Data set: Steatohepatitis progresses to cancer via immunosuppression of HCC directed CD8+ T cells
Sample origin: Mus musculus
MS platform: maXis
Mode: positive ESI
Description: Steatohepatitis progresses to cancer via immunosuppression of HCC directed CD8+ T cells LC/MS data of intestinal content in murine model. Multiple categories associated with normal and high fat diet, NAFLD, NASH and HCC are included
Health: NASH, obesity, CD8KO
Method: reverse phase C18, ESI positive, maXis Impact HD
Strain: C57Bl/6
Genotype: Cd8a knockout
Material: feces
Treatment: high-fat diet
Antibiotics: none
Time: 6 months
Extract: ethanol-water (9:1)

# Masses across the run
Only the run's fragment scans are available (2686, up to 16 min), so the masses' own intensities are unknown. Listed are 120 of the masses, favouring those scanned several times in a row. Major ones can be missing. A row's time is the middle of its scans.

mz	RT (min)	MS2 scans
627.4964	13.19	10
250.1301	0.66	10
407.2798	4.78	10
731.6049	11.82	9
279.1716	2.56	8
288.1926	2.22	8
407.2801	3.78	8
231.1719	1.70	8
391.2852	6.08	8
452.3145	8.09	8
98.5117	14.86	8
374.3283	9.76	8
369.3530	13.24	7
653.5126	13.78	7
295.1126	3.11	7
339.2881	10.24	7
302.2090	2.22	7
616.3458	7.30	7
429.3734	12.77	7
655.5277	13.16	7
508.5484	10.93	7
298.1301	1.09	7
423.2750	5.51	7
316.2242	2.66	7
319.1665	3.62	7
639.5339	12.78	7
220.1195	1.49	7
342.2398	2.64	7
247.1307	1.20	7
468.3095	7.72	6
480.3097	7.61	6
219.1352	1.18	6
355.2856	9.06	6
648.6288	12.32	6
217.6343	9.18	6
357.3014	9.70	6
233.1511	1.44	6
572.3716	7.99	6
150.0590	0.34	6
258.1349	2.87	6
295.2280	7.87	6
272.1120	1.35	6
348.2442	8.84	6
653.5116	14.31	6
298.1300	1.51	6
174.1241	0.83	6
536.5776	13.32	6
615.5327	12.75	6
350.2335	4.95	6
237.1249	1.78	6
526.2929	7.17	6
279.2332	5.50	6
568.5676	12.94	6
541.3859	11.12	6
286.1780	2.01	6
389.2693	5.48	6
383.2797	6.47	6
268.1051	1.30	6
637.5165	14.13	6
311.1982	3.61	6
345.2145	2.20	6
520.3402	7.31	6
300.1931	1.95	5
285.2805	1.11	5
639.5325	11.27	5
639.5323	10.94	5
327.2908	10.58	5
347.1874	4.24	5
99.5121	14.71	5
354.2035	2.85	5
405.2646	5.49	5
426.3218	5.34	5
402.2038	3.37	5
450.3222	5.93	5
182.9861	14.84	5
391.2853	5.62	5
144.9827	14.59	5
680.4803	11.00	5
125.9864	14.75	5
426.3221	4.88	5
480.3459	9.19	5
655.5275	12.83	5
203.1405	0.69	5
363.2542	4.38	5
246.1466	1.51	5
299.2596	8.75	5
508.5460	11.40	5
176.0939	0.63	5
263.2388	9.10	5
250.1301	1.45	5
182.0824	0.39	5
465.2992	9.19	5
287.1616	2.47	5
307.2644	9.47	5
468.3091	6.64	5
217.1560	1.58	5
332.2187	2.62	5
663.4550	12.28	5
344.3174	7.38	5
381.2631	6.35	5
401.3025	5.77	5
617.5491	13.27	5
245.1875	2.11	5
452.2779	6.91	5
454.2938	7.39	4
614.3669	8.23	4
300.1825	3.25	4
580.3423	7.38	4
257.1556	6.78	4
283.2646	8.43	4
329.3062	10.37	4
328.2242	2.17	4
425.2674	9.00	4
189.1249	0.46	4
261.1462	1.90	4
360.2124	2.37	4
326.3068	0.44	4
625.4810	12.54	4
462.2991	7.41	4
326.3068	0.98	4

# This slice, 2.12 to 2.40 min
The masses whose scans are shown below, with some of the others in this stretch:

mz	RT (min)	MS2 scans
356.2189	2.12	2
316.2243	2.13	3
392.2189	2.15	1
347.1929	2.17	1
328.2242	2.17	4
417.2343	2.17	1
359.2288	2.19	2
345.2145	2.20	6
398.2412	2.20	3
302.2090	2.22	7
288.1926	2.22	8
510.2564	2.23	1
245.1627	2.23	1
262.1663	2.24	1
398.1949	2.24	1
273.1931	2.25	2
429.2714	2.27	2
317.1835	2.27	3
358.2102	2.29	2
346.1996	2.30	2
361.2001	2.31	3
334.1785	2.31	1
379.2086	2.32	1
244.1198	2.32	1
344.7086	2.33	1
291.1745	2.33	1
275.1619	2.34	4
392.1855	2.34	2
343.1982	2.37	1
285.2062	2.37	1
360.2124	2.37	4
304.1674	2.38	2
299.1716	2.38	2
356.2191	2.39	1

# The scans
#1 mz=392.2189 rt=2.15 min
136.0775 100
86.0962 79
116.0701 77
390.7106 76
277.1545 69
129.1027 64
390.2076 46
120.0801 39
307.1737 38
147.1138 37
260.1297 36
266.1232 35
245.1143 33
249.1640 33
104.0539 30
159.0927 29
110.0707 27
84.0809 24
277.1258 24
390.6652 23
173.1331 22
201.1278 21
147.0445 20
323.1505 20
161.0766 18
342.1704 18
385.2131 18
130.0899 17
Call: Low-mass fragments fit 173.1331 C13H17+, 116.0701 C5H10NO2+, 86.0962 C5H12N+, 84.0809 C5H10N+.

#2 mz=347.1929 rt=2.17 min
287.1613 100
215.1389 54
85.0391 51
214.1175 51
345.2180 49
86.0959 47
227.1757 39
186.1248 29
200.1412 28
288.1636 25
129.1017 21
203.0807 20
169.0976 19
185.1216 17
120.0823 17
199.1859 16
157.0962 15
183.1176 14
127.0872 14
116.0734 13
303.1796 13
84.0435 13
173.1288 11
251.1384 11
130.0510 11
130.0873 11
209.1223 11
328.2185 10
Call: Low-mass fragments fit 86.0959 C5H12N+, 85.0391 C3H5N2O+.

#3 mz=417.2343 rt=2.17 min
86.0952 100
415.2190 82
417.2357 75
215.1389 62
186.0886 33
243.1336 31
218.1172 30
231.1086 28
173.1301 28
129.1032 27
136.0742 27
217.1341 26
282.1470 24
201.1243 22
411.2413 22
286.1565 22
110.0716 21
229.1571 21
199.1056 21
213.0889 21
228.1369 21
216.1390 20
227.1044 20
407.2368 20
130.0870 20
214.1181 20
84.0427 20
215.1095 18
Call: Likely formula C18H32N4O7 ([M+H]+, ion C18H33N4O7+). This scan alone may not settle the call. Confidence 0.75.
Annotated peaks:
  m/z 110.0716 C5H8N3+
  m/z 129.1032 C6H13N2O+
  m/z 130.0870 C6H12NO2+
  m/z 173.1301 C8H17N2O2+
  m/z 186.0886 C7H12N3O3+
  m/z 199.1056 C4H15N4O5+
  m/z 201.1243 C9H17N2O3+
  m/z 213.0889 C9H13N2O4+
  m/z 214.1181 C9H16N3O3+
  m/z 215.1389 C10H19N2O3+
  m/z 216.1390 C14H18NO+
  m/z 217.1341 C13H17N2O+
  m/z 218.1172 C13H16NO2+
  m/z 227.1044 C10H15N2O4+
  m/z 231.1086 C8H15N4O4+
  m/z 243.1336 C11H19N2O4+
  m/z 286.1565 C16H20N3O2+
  m/z 417.2357 C18H33N4O7+ precursor

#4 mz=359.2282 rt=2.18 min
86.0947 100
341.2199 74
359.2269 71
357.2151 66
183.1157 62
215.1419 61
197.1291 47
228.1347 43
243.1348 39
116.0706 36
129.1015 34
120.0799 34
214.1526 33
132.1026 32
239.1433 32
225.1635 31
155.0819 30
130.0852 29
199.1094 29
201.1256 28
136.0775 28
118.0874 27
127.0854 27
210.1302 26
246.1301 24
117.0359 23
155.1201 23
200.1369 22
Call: Likely formula C16H30N4O5 ([M+H]+, ion C16H31N4O5+). Confidence 0.94.
Annotated peaks:
  m/z 116.0706 C5H10NO2+
  m/z 118.0874 C5H12NO2+
  m/z 120.0799 C8H10N+
  m/z 129.1015 C6H13N2O+
  m/z 132.1026 C6H14NO2+
  m/z 155.0819 C7H11N2O2+
  m/z 183.1157 C14H15+
  m/z 197.1291 C10H17N2O2+
  m/z 199.1094 C9H15N2O3+
  m/z 201.1256 C9H17N2O3+
  m/z 228.1347 C10H18N3O3+
  m/z 243.1348 C11H19N2O4+
  m/z 341.2199 C16H29N4O4+ (H2O lost)
  m/z 359.2269 C16H31N4O5+ precursor

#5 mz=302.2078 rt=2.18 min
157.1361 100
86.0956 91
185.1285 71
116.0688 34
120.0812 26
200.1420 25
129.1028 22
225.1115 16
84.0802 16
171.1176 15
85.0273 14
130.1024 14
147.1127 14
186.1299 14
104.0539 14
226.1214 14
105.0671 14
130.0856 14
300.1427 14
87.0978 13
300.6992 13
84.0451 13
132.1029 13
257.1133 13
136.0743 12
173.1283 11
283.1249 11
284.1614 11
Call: Likely formula C14H27N3O4 ([M+H]+, ion C14H28N3O4+). Confidence 0.86.
Annotated peaks:
  m/z 84.0451 C4H6NO+
  m/z 84.0802 C5H10N+
  m/z 86.0956 C5H12N+
  m/z 105.0671 C3H9N2O2+
  m/z 120.0812 C8H10N+
  m/z 129.1028 C6H13N2O+
  m/z 130.0856 C6H12NO2+
  m/z 132.1029 C6H14NO2+
  m/z 147.1127 C6H15N2O2+
  m/z 171.1176 C13H15+
  m/z 173.1283 C8H17N2O2+
  m/z 185.1285 C9H17N2O2+
Ranked candidates for C14H27N3O4 [M+H]+:
  Ala-Ile-Val, CCC(C)C(NC(=O)C(C)N)C(=O)NC(C(=O)O)C(C)C 0.06
  Ala-Leu-Val, CC(C)CC(NC(=O)C(C)N)C(=O)NC(C(=O)O)C(C)C 0.04
  none of these 0.90

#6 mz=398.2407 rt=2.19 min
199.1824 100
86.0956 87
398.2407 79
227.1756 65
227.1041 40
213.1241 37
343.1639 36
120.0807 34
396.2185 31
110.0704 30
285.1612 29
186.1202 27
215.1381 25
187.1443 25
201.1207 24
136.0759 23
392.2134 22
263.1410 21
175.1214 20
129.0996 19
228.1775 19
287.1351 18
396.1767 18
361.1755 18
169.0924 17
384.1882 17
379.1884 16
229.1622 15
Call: Ion formula probably C18H32N5O5+. Another ion of the same compound would help confirm this. Confidence 0.58.
Annotated peaks:
  m/z 86.0956 C5H12N+
  m/z 110.0704 C5H8N3+
  m/z 120.0807 C8H10N+
  m/z 136.0759 C8H10NO+
  m/z 187.1443 C9H19N2O2+
  m/z 199.1824 C11H23N2O+
  m/z 213.1241 C10H17N2O3+
  m/z 227.1041 C10H15N2O4+
  m/z 227.1756 C12H23N2O2+
  m/z 263.1410 C14H19N2O3+
  m/z 285.1612 C17H21N2O2+
  m/z 287.1351 C11H19N4O5+
  m/z 398.2407 C18H32N5O5+ precursor

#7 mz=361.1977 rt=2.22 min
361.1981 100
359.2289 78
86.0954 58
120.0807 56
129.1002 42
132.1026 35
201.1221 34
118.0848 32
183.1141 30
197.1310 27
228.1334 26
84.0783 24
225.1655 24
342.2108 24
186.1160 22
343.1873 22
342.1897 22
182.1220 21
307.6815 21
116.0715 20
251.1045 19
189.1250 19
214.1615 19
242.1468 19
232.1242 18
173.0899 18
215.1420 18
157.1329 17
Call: Mass differences fit H2O to 343.1873. Low-mass fragments fit 116.0715 C5H10NO2+, 86.0954 C5H12N+.

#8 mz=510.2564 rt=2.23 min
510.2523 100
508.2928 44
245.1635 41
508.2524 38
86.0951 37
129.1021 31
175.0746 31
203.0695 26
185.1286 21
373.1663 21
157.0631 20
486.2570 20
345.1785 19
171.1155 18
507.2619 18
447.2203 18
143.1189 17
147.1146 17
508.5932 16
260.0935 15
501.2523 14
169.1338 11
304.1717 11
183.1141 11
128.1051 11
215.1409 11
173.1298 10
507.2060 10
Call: No confident match or formula.

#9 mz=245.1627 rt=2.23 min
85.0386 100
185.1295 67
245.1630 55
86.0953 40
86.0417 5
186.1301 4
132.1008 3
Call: Likely formula C10H20N4O3 ([M+H]+, ion C10H21N4O3+). This scan alone may not settle the call. Confidence 0.79.
Annotated peaks:
  m/z 85.0386 C3H5N2O+
  m/z 86.0953 C5H12N+
  m/z 185.1295 C9H17N2O2+ (CH4N2O lost)
  m/z 245.1630 C10H21N4O3+ precursor

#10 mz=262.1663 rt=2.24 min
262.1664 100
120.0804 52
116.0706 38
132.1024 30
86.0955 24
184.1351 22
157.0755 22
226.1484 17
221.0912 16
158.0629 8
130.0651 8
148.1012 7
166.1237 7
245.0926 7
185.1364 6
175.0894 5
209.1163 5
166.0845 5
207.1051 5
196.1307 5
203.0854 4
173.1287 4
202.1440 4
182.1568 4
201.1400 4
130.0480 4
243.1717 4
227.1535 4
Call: Ion formula probably C12H24NO5+. This scan alone may not settle the call. Confidence 0.79.
Annotated peaks:
  m/z 86.0955 C5H12N+
  m/z 116.0706 C5H10NO2+
  m/z 120.0804 C8H10N+
  m/z 130.0651 C9H8N+
  m/z 132.1024 C6H14NO2+
  m/z 166.1237 C10H16NO+
  m/z 184.1351 C10H18NO2+ (C2H6O3 lost)
  m/z 202.1440 C10H20NO3+ (C2H4O2 lost)
  m/z 209.1163 C12H17O3+ (2 H2O + NH3 lost)
  m/z 262.1664 C12H24NO5+ precursor

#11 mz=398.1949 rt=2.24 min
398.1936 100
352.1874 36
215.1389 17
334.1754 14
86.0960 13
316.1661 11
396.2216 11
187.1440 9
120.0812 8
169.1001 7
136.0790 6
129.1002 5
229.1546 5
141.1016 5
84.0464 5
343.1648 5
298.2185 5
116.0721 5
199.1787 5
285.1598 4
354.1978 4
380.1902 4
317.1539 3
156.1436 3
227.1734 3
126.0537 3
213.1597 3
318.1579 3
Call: Mass differences fit CH2O2 to 352.1874. Low-mass fragments fit 120.0812 C8H10N+, 116.0721 C5H10NO2+, 86.0960 C5H12N+.

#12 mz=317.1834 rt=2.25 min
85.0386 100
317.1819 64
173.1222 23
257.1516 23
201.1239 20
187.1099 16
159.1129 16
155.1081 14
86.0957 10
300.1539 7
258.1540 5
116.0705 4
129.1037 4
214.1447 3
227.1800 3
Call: Ion formula probably C13H25N4O5+. The call may need more than this one scan. Confidence 0.71.
Annotated peaks:
  m/z 85.0386 C3H5N2O+
  m/z 86.0957 C5H12N+
  m/z 155.1081 C9H15O2+
  m/z 159.1129 C7H15N2O2+
  m/z 201.1239 C9H17N2O3+
  m/z 257.1516 C12H21N2O4+ (CH4N2O lost)
  m/z 300.1539 C13H22N3O5+ (NH3 lost)
  m/z 317.1819 C13H25N4O5+ precursor
Ranked candidates for C13H24N4O5 [M+H]+:
  Gln-Ala-Val, CC(NC(=O)C(N)CCC(N)=O)C(=O)NC(C(=O)O)C(C)C 0.35
  none of these 0.65

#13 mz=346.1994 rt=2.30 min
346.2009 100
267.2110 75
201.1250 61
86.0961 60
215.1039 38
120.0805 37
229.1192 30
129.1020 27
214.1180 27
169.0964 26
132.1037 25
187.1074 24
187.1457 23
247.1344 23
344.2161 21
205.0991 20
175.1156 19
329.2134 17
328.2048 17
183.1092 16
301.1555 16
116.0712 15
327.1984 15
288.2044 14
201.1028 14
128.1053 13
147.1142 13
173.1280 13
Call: Likely formula C15H27N3O6 ([M+H]+, ion C15H28N3O6+). This scan alone may not settle the call. Confidence 0.92.
Annotated peaks:
  m/z 86.0961 C5H12N+
  m/z 116.0712 C5H10NO2+
  m/z 120.0805 C8H10N+
  m/z 129.1020 C6H13N2O+
  m/z 147.1142 C6H15N2O2+
  m/z 169.0964 C8H13N2O2+
  m/z 173.1280 C8H17N2O2+
  m/z 187.1074 C8H15N2O3+
  m/z 187.1457 C9H19N2O2+
  m/z 201.1028 C12H13N2O+
  m/z 201.1250 C9H17N2O3+
  m/z 214.1180 C9H16N3O3+
  m/z 215.1039 C9H15N2O4+
  m/z 229.1192 C10H17N2O4+
  m/z 346.2009 C15H28N3O6+ precursor

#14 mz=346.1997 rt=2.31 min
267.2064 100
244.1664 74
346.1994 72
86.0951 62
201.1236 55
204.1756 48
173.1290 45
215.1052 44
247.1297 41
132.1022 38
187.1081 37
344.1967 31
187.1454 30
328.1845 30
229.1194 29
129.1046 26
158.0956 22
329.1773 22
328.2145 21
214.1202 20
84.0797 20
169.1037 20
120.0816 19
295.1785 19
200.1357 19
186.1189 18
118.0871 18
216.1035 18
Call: Likely formula C15H27N3O6 ([M+H]+, ion C15H28N3O6+). This scan alone may not settle the call. Confidence 0.91.
Annotated peaks:
  m/z 84.0797 C5H10N+
  m/z 118.0871 C5H12NO2+
  m/z 120.0816 C8H10N+
  m/z 132.1022 C6H14NO2+
  m/z 158.0956 C11H12N+
  m/z 173.1290 C8H17N2O2+
  m/z 187.1081 C8H15N2O3+
  m/z 187.1454 C9H19N2O2+
  m/z 201.1236 C9H17N2O3+
  m/z 204.1756 C14H22N+
  m/z 214.1202 C9H16N3O3+
  m/z 216.1035 C13H14NO2+
  m/z 229.1194 C10H17N2O4+
  m/z 244.1664 C11H22N3O3+
  m/z 247.1297 C10H19N2O5+ (C5H9NO lost)
  m/z 346.1994 C15H28N3O6+ precursor

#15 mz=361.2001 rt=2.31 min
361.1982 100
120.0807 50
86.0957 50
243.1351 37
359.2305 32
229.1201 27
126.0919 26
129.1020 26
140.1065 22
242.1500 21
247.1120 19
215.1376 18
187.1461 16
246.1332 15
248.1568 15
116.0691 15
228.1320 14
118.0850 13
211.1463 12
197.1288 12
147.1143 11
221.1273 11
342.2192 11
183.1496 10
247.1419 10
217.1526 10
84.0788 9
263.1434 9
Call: Low-mass fragments fit 86.0957 C5H12N+.

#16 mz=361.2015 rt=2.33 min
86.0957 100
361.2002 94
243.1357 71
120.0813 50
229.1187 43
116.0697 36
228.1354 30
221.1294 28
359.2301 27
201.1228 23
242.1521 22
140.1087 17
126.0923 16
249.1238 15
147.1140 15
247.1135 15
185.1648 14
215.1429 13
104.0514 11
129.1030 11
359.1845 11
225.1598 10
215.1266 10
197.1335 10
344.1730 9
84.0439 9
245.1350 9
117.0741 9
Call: Mass differences fit C6H10O4 to 215.1429. Low-mass fragments fit 140.1087 C8H14NO+, 120.0813 C8H10N+, 116.0697 C5H10NO2+, 86.0957 C5H12N+.

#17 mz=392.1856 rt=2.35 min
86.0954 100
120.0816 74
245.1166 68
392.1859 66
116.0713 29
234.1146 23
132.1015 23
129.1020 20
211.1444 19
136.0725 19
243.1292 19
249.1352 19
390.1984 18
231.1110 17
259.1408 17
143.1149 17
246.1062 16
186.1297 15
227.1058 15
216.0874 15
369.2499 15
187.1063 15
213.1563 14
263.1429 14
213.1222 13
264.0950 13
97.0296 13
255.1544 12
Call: Mass differences fit C5H7NO3 to 263.1429. Low-mass fragments fit 120.0816 C8H10N+, 116.0713 C5H10NO2+, 97.0296 C5H5O2+, 86.0954 C5H12N+.

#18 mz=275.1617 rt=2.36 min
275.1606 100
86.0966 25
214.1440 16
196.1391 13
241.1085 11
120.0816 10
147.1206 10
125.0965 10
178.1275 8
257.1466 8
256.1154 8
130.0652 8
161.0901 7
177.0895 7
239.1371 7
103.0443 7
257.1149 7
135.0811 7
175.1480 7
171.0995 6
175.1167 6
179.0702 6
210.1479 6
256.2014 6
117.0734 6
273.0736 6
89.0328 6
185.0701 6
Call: Low-mass fragments fit 86.0966 C5H12N+.

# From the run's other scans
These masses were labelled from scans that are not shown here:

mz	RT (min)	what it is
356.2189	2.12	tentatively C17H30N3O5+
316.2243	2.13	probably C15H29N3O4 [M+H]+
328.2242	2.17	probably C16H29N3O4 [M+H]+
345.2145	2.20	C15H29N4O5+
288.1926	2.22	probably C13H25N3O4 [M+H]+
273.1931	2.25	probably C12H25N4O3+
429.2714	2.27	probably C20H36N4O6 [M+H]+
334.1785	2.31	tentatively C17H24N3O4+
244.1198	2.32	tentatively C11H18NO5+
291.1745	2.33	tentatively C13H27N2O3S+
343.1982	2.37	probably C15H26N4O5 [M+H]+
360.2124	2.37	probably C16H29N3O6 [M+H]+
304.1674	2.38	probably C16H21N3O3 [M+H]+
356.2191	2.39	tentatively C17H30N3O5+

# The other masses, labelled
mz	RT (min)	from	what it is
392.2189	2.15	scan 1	unknown
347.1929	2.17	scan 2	unknown
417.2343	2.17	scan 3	probably C18H32N4O7 [M+H]+
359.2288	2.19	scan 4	probably C16H30N4O5 [M+H]+
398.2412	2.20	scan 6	tentatively C18H32N5O5+
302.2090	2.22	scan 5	probably C14H27N3O4 [M+H]+
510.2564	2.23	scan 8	unknown
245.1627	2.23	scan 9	probably C10H20N4O3 [M+H]+
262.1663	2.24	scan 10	tentatively C12H24NO5+
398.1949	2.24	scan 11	unknown
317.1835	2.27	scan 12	tentatively C13H25N4O5+
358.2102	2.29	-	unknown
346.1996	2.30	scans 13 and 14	probably C15H27N3O6 [M+H]+
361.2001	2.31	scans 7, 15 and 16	unknown
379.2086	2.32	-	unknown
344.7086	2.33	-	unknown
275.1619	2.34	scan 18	unknown
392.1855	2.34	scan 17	unknown
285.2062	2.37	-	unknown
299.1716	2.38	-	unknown